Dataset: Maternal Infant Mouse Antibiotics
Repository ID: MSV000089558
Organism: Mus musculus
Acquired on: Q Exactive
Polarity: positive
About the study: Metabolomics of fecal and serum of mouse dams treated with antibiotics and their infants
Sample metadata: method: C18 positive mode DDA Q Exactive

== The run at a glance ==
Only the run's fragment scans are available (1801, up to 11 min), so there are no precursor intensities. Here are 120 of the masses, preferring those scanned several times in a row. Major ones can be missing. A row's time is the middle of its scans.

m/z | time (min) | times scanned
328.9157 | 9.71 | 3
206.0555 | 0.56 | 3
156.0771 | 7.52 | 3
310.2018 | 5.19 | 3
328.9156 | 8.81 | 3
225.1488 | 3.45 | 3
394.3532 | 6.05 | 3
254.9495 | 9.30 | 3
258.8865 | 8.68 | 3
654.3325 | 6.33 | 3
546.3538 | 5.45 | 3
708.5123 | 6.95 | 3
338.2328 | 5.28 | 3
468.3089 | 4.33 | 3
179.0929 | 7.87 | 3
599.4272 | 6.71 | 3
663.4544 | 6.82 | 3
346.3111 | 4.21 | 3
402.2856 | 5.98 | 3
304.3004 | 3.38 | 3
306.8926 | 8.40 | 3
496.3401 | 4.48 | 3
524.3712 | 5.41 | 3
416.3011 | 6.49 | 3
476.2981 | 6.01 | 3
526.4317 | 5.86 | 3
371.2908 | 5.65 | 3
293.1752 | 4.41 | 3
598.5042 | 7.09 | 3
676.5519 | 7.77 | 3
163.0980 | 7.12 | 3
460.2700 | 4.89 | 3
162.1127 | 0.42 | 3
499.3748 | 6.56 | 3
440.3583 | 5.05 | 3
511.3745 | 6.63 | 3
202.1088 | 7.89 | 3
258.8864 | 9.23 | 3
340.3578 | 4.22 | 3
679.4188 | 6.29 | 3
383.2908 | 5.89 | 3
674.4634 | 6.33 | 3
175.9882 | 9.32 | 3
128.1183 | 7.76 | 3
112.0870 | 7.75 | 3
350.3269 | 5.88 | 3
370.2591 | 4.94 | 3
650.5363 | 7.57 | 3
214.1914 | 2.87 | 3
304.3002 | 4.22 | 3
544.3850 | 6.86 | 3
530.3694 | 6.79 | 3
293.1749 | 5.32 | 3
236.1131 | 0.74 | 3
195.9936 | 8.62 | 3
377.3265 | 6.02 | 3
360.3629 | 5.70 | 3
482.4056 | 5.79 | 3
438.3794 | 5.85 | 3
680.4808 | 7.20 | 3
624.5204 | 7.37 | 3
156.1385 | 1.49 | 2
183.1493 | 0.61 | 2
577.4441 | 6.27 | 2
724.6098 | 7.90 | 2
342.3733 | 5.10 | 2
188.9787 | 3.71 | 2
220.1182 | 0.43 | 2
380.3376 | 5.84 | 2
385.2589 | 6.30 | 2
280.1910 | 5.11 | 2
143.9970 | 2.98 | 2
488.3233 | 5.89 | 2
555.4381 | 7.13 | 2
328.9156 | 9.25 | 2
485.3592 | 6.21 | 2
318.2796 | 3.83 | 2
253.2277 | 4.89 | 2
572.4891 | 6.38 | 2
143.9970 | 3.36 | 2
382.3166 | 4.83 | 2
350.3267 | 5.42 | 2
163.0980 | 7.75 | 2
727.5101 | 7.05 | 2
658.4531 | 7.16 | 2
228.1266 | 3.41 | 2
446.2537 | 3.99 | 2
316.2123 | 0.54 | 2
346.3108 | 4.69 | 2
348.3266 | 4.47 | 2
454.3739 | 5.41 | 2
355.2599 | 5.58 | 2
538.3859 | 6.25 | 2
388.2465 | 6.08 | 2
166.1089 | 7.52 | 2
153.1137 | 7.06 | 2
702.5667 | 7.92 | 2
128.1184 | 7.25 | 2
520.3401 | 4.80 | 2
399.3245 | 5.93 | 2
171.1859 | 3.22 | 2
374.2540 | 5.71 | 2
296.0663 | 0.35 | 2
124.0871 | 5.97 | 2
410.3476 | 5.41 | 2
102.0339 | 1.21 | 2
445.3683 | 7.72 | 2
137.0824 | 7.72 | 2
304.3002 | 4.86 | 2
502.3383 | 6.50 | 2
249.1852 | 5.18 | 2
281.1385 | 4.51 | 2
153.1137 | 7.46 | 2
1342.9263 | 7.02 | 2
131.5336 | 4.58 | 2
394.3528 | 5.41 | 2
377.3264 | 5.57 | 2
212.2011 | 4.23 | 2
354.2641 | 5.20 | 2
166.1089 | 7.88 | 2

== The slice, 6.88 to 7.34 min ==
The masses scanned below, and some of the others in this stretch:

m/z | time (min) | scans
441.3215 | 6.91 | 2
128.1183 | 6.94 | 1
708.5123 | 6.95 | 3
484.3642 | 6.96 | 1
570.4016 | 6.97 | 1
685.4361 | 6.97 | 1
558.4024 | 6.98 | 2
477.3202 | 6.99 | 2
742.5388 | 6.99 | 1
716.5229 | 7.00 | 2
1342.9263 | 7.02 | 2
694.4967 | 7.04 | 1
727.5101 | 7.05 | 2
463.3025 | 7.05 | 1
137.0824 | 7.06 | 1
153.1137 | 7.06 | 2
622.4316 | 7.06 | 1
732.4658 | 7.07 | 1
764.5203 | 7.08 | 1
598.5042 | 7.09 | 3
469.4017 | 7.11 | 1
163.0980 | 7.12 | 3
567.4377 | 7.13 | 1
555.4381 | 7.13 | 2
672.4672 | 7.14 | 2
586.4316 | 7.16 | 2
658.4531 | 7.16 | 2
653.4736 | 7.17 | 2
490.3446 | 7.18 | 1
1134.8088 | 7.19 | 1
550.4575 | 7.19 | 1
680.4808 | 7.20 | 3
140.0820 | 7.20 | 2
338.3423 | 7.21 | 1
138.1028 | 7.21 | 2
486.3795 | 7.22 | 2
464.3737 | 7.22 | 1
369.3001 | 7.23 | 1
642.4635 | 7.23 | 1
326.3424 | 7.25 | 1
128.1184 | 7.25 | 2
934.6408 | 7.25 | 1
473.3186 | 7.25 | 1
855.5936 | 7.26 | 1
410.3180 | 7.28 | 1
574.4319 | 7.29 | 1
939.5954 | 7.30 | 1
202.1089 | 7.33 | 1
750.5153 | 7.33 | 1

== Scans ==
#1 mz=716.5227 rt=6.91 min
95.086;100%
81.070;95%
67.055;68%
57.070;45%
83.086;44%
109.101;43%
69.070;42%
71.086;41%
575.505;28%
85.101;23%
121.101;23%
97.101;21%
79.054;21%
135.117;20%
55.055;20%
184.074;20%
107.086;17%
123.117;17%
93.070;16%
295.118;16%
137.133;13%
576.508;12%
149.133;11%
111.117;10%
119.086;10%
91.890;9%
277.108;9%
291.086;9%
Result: Ion formula C39H75NO8P+; adduct and structure open. Estimated probability 1.00. Class: Glycerophospholipids.
Peak formulas, by exact mass:
  575.505 = C37H67O4+
  277.108 = C15H17O5+
  184.074 = C5H15NO4P+
  149.133 = C11H17+
  137.133 = C10H17+
  135.117 = C10H15+
  123.117 = C9H15+
  121.101 = C9H13+
  119.086 = C9H11+
  111.117 = C8H15+
  109.101 = C8H13+
  107.086 = C8H11+
  97.101 = C7H13+
  95.086 = C7H11+
  93.070 = C7H9+
  85.101 = C6H13+
  83.086 = C6H11+
  81.070 = C6H9+
  79.054 = C6H7+
  71.086 = C5H11+
  69.070 = C5H9+
  67.055 = C5H7+
  57.070 = C4H9+
  55.055 = C4H7+

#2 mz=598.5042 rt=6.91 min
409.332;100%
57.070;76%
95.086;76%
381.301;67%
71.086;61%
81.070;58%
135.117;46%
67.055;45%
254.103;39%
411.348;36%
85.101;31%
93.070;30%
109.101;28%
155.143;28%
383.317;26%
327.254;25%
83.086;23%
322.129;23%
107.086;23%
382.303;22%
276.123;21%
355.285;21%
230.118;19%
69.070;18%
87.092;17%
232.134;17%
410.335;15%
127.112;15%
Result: Tentative composition C35H68NO6+. Estimated probability 0.74.
Peak formulas, by exact mass:
  411.348 = C25H47O4+
  409.332 = C25H45O4+
  383.317 = C23H43O4+
  381.301 = C23H41O4+
  355.285 = C21H39O4+
  327.254 = C19H35O4+
  232.134 = C14H18NO2+
  230.118 = C14H16NO2+
  155.143 = C10H19O+
  135.117 = C10H15+
  127.112 = C8H15O+
  109.101 = C8H13+
  107.086 = C8H11+
  95.086 = C7H11+
  93.070 = C7H9+
  85.101 = C6H13+
  83.086 = C6H11+
  81.070 = C6H9+
  71.086 = C5H11+
  69.070 = C5H9+
  67.055 = C5H7+
  57.070 = C4H9+

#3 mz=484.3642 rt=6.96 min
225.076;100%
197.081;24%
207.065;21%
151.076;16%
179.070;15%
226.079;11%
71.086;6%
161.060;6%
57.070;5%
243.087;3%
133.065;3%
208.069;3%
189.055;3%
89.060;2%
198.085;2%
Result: Ion C27H50NO6+, likely [M+NH4]+ of C27H46O6; structure open. Estimated probability 0.97.
Peak formulas, by exact mass:
  225.076 = C11H13O5+
  207.065 = C11H11O4+
  197.081 = C10H13O4+
  179.070 = C10H11O3+
  161.060 = C10H9O2+
  151.076 = C9H11O2+
  71.086 = C5H11+
  57.070 = C4H9+

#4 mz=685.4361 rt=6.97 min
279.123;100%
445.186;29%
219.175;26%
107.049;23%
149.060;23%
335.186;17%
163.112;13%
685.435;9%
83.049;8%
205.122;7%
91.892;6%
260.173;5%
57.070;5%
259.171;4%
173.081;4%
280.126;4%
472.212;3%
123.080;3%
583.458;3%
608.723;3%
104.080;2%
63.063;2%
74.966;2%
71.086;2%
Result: Ion formula C42H63NaO4P+; adduct and structure open. This ion alone may not settle the call. Some main peaks are unassigned, so the spectrum may be mixed.

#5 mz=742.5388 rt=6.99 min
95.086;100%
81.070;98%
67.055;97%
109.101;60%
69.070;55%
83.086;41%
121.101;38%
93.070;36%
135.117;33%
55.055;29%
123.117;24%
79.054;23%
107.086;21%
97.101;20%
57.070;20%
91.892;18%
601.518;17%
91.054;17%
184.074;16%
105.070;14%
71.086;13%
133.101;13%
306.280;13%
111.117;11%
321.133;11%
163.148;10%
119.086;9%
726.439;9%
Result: Ion formula C41H77NO8P+; adduct and structure open. Estimated probability 1.00. Class: Glycerophospholipids.
Peak formulas, by exact mass:
  601.518 = C39H69O4+
  306.280 = C20H36NO+
  184.074 = C5H15NO4P+
  163.148 = C12H19+
  135.117 = C10H15+
  133.101 = C10H13+
  123.117 = C9H15+
  121.101 = C9H13+
  119.086 = C9H11+
  111.117 = C8H15+
  109.101 = C8H13+
  107.086 = C8H11+
  105.070 = C8H9+
  97.101 = C7H13+
  95.086 = C7H11+
  93.070 = C7H9+
  91.054 = C7H7+
  83.086 = C6H11+
  81.070 = C6H9+
  79.054 = C6H7+
  71.086 = C5H11+
  69.070 = C5H9+
  67.055 = C5H7+
  57.070 = C4H9+
  55.055 = C4H7+

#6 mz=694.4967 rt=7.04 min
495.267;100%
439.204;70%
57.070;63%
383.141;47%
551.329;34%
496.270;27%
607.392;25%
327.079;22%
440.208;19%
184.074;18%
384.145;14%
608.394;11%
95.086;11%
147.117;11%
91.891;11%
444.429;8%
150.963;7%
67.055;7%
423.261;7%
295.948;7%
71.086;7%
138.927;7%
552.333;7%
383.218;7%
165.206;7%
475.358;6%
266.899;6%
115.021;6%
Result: Fragments with one fitting formula: 147.117 C11H15+, 95.086 C7H11+, 71.086 C5H11+, 67.055 C5H7+, 57.070 C4H9+.

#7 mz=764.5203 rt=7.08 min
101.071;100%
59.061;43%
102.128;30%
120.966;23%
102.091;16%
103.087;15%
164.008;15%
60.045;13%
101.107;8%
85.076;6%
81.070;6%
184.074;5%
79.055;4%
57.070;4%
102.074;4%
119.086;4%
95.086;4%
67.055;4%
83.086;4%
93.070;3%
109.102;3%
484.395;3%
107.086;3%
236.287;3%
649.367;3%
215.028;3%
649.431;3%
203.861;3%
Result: Tentative composition C43H75NO8P+. A better scan would help confirm this.

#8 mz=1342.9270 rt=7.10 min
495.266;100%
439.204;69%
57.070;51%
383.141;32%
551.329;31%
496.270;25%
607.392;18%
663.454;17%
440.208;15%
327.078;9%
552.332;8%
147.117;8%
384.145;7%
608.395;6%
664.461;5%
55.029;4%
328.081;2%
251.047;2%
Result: Likely Tris(2,4-di-tert-butylphenyl)phosphate, CC(C)(C)c1ccc(OP(=O)(Oc2ccc(C(C)(C)C)cc2C(C)(C)C)Oc2ccc(C(C)(C)C)cc2C(C)(C)C)c(C(C)(C)C)c1 (C42H63O4P, [2M+NH4]+). Estimated probability 0.77. Class: Organic phosphoric acids and derivatives. This ion alone may not settle the call.
Peak formulas, by exact mass:
  495.266 = C30H40O4P+
  439.204 = C26H32O4P+
  383.141 = C22H24O4P+
  327.078 = C18H16O4P+
  147.117 = C11H15+
  57.070 = C4H9+

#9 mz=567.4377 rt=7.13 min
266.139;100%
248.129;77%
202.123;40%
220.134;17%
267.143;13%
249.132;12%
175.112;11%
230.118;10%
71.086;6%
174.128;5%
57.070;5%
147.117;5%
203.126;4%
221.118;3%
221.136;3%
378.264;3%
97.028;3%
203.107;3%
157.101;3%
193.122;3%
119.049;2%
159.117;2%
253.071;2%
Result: Tentative composition C32H59N2O6+. Estimated probability 0.66.
Peak formulas, by exact mass:
  266.139 = C14H20NO4+
  248.129 = C14H18NO3+
  230.118 = C14H16NO2+
  220.134 = C13H18NO2+
  202.123 = C13H16NO+
  175.112 = C12H15O+
  174.128 = C12H16N+
  147.117 = C11H15+
  71.086 = C5H11+
  57.070 = C4H9+

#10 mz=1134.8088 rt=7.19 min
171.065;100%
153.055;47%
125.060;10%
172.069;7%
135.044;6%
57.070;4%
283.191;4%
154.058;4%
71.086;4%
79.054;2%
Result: Fragments with one fitting formula: 171.065 C8H11O4+, 153.055 C8H9O3+, 125.060 C7H9O2+.

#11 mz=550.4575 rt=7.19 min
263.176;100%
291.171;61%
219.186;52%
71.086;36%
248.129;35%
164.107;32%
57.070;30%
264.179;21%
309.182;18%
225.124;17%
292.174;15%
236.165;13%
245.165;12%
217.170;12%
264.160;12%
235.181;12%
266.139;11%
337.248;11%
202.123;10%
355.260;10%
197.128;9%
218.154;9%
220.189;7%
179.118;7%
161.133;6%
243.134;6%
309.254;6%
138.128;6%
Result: Fragments with one fitting formula: 164.107 C10H14NO+, 161.133 C12H17+, 138.128 C9H16N+, 71.086 C5H11+, 57.070 C4H9+. Tentative formulas, best first: C32H60N3O4+, score 0.14.

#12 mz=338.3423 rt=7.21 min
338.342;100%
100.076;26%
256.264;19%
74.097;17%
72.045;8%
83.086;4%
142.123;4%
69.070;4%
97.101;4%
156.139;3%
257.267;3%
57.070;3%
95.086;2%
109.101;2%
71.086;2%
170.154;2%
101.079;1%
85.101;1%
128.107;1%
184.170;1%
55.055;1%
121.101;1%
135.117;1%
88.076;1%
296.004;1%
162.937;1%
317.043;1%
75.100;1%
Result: Ion C22H44NO+, likely [M+H]+ of C22H43NO; structure open. Estimated probability 0.74. Class: Fatty Acyls.
Peak formulas, by exact mass:
  338.342 = C22H44NO+ (precursor)
  256.264 = C16H34NO+ loss of C6H10
  184.170 = C11H22NO+
  170.154 = C10H20NO+
  156.139 = C9H18NO+
  142.123 = C8H16NO+
  135.117 = C10H15+
  128.107 = C7H14NO+
  121.101 = C9H13+
  109.101 = C8H13+
  100.076 = C5H10NO+
  97.101 = C7H13+
  95.086 = C7H11+
  88.076 = C4H10NO+
  85.101 = C6H13+
  83.086 = C6H11+
  74.097 = C4H12N+
  72.045 = C3H6NO+
  71.086 = C5H11+
  69.070 = C5H9+
  57.070 = C4H9+
  55.055 = C4H7+

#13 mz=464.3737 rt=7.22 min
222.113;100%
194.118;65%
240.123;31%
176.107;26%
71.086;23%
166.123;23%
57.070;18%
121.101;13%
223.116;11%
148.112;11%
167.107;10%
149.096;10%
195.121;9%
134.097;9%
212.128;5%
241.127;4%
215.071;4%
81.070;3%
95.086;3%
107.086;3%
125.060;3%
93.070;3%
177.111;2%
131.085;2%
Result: Ion formula C28H50NO4+; adduct and structure open. Estimated probability 0.93. Class: Fatty Acyls.
Peak formulas, by exact mass:
  240.123 = C12H18NO4+
  222.113 = C12H16NO3+
  212.128 = C11H18NO3+
  194.118 = C11H16NO2+
  176.107 = C11H14NO+
  167.107 = C10H15O2+
  166.123 = C10H16NO+
  149.096 = C10H13O+
  148.112 = C10H14N+
  134.097 = C9H12N+
  121.101 = C9H13+
  71.086 = C5H11+
  57.070 = C4H9+

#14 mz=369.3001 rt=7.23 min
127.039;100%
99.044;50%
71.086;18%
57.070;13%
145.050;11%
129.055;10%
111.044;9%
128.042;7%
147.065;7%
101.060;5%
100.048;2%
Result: Ion C22H41O4+, likely [M+H]+ of C22H40O4; structure open. Estimated probability 0.94. Class: Fatty Acyls.
Peak formulas, by exact mass:
  147.065 = C6H11O4+
  145.050 = C6H9O4+
  129.055 = C6H9O3+
  127.039 = C6H7O3+
  111.044 = C6H7O2+
  101.060 = C5H9O2+
  99.044 = C5H7O2+
  71.086 = C5H11+
  57.070 = C4H9+

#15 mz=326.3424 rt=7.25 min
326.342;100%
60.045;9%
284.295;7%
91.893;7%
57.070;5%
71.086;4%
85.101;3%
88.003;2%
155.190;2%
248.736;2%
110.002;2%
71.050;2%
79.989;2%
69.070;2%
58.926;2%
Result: Ion formula C21H44NO+; adduct and structure open. Estimated probability 0.94.
Peak formulas, by exact mass:
  326.342 = C21H44NO+ (precursor)
  284.295 = C18H38NO+ loss of C3H6
  85.101 = C6H13+
  71.086 = C5H11+
  71.050 = C4H7O+
  69.070 = C5H9+
  60.045 = C2H6NO+
  57.070 = C4H9+
Possible structures for C21H43NO [M+H]+ (probability):
  N-propyloctadecanamide, CCCCCCCCCCCCCCCCCC(=O)NCCC (0.21)
  N-nonadecylacetamide, CCCCCCCCCCCCCCCCCCCNC(C)=O (0.09)
  none of these (0.70)

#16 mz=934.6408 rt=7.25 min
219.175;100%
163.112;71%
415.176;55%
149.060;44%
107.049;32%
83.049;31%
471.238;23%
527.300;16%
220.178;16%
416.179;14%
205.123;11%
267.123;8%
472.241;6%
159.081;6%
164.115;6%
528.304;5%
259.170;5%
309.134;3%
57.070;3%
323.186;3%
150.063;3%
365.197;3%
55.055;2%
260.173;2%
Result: Tentatively CC(C)(C)c1cc(CCC(=O)OCC(CO)(COC(=O)CCc2cc(C(C)(C)C)c(O)c(C(C)(C)C)c2)COC(=O)CCc2cc(C(C)(C)C)c(O)c(C(C)(C)C)c2)cc(C(C)(C)C)c1O (C56H84O10, [M+NH4]+). Estimated probability 0.68. Class: Benzene and substituted derivatives.
Peak formulas, by exact mass:
  527.300 = C31H43O7+
  471.238 = C27H35O7+
  415.176 = C23H27O7+
  267.123 = C14H19O5+
  259.170 = C17H23O2+
  219.175 = C15H23O+
  205.123 = C13H17O2+
  163.112 = C11H15O+
  159.081 = C11H11O+
  149.060 = C9H9O2+
  107.049 = C7H7O+
  83.049 = C5H7O+
Possible structures for C56H84O10 [M+NH4]+ (probability):
  CC(C)(C)c1cc(CCC(=O)OCC(CO)(COC(=O)CCc2cc(C(C)(C)C)c(O)c(C(C)(C)C)c2)COC(=O)CCc2cc(C(C)(C)C)c(O)c(C(C)(C)C)c2)cc(C(C)(C)C)c1O (0.68)
  none of these (0.32)

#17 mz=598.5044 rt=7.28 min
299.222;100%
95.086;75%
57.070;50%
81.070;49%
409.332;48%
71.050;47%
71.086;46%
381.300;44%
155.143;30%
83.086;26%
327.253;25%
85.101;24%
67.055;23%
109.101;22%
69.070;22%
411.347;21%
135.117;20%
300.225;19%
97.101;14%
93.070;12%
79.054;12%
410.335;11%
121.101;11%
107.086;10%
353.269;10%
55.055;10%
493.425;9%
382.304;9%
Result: [M+NH4]+ of TG 32:1, C35H64O6 (rule-based lipid annotation).
Peak formulas, by exact mass:
  493.425 = C31H57O4+
  411.347 = C25H47O4+
  409.332 = C25H45O4+
  381.300 = C23H41O4+
  353.269 = C21H37O4+
  327.253 = C19H35O4+
  299.222 = C17H31O4+
  155.143 = C10H19O+
  135.117 = C10H15+
  121.101 = C9H13+
  109.101 = C8H13+
  107.086 = C8H11+
  97.101 = C7H13+
  95.086 = C7H11+
  93.070 = C7H9+
  85.101 = C6H13+
  83.086 = C6H11+
  81.070 = C6H9+
  79.054 = C6H7+
  71.086 = C5H11+
  71.050 = C4H7O+
  69.070 = C5H9+
  67.055 = C5H7+
  57.070 = C4H9+
  55.055 = C4H7+

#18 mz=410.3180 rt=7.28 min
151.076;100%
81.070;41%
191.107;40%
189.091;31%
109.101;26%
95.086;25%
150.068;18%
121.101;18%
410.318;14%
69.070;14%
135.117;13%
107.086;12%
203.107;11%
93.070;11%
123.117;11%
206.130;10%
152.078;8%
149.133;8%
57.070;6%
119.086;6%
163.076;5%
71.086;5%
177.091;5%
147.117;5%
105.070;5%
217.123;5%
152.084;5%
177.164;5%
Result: The ion is best explained as C28H42O2+.
Peak formulas, by exact mass:
  410.318 = C28H42O2+ (precursor)
  217.123 = C14H17O2+
  203.107 = C13H15O2+
  191.107 = C12H15O2+
  189.091 = C12H13O2+
  177.164 = C13H21+
  177.091 = C11H13O2+
  163.076 = C10H11O2+
  151.076 = C9H11O2+
  150.068 = C9H10O2+•
  149.133 = C11H17+
  147.117 = C11H15+
  135.117 = C10H15+
  123.117 = C9H15+
  121.101 = C9H13+
  119.086 = C9H11+
  109.101 = C8H13+
  107.086 = C8H11+
  105.070 = C8H9+
  95.086 = C7H11+
  93.070 = C7H9+
  81.070 = C6H9+
  71.086 = C5H11+
  69.070 = C5H9+
  57.070 = C4H9+

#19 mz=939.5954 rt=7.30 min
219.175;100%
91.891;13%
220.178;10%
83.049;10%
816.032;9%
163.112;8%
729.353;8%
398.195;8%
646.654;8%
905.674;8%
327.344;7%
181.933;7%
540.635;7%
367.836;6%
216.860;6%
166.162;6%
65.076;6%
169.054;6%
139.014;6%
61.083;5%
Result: Elutes with scan 16, and the two masses fit one molecule, C56H84O10, as [M+NH4]+ there and [M+Na]+ here. That would make the ion C56H84NaO10+.
Peak formulas, by exact mass:
  219.175 = C15H23O+
  163.112 = C11H15O+
  83.049 = C5H7O+
Possible structures for C56H84O10 [M+Na]+ (probability):
  CC(C)(C)c1cc(CCC(=O)OCC(CO)(COC(=O)CCc2cc(C(C)(C)C)c(O)c(C(C)(C)C)c2)COC(=O)CCc2cc(C(C)(C)C)c(O)c(C(C)(C)C)c2)cc(C(C)(C)C)c1O (0.48)
  none of these (0.52)

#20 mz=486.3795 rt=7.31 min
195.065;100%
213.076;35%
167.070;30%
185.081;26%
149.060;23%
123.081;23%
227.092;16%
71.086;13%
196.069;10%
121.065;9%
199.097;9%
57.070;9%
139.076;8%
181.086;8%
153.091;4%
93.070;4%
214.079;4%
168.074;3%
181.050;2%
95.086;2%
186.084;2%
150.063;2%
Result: Ion C27H52NO6+, likely [M+NH4]+ of C27H48O6; structure open. Estimated probability 0.94.
Peak formulas, by exact mass:
  227.092 = C11H15O5+
  213.076 = C10H13O5+
  199.097 = C10H15O4+
  195.065 = C10H11O4+
  185.081 = C9H13O4+
  181.086 = C10H13O3+
  167.070 = C9H11O3+
  153.091 = C9H13O2+
  149.060 = C9H9O2+
  139.076 = C8H11O2+
  123.081 = C8H11O+
  121.065 = C8H9O+
  93.070 = C7H9+
  71.086 = C5H11+
  57.070 = C4H9+

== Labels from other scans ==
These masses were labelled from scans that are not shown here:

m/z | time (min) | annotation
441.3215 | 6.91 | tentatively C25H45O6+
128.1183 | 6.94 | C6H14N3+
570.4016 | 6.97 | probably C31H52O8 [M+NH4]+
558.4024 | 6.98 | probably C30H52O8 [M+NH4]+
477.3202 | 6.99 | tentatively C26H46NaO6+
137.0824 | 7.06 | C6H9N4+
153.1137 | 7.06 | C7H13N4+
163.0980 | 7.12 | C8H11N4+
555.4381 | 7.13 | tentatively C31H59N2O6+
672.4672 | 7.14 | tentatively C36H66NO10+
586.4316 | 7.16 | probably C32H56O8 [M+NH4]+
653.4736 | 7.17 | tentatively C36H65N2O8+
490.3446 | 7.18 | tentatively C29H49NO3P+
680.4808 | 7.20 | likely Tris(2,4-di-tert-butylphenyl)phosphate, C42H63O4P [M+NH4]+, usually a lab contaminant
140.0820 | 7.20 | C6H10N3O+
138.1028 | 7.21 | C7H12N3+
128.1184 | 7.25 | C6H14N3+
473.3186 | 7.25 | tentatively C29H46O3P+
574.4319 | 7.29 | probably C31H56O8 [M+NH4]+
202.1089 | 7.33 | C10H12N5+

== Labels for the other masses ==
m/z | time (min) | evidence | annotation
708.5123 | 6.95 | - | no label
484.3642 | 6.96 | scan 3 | probably C27H46O6 [M+NH4]+
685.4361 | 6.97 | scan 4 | probably C42H63NaO4P+ (the spectrum may be mixed)
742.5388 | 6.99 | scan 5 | C41H77NO8P+
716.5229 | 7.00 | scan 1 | C39H75NO8P+
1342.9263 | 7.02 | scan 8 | likely Tris(2,4-di-tert-butylphenyl)phosphate, C42H63O4P [2M+NH4]+, usually a lab contaminant
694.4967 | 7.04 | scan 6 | no label
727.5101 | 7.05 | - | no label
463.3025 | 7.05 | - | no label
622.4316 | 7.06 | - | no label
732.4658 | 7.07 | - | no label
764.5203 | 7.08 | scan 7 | tentatively C43H75NO8P+
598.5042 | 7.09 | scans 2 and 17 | TG 32:1, C35H64O6 [M+NH4]+
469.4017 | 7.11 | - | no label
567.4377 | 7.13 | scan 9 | tentatively C32H59N2O6+
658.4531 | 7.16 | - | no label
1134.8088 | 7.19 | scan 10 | no label
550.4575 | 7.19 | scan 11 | no label
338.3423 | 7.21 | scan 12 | probably C22H43NO [M+H]+
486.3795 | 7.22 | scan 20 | probably C27H48O6 [M+NH4]+
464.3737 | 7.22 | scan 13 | C28H50NO4+
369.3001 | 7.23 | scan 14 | probably C22H40O4 [M+H]+
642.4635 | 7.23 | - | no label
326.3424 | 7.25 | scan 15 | C21H44NO+
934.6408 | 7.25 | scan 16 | tentatively CC(C)(C)c1cc(CCC(=O)OCC(CO)(COC(=O)CCc2cc(C(C)(C)C)c(O)c(C(C)(C)C)c2)COC(=O)CCc2cc(C(C)(C)C)c(O)c(C(C)(C)C)c2)cc(C(C)(C)C)c1O, C56H84O10 [M+NH4]+, usually a lab contaminant
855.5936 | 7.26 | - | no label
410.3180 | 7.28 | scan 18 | C28H42O2+
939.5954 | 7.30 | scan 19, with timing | probably [M+Na]+ of the molecule that gives 934.6408 (C56H84O10), usually a lab contaminant
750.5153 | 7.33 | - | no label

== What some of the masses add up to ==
- At 7.25 min, 2 masses probably come from one molecule, tentatively CC(C)(C)c1cc(CCC(=O)OCC(CO)(COC(=O)CCc2cc(C(C)(C)C)c(O)c(C(C)(C)C)c2)COC(=O)CCc2cc(C(C)(C)C)c(O)c(C(C)(C)C)c2)cc(C(C)(C)C)c1O (C56H84O10), usually a lab contaminant: 934.6408 [M+NH4]+ and 939.5954 [M+Na]+.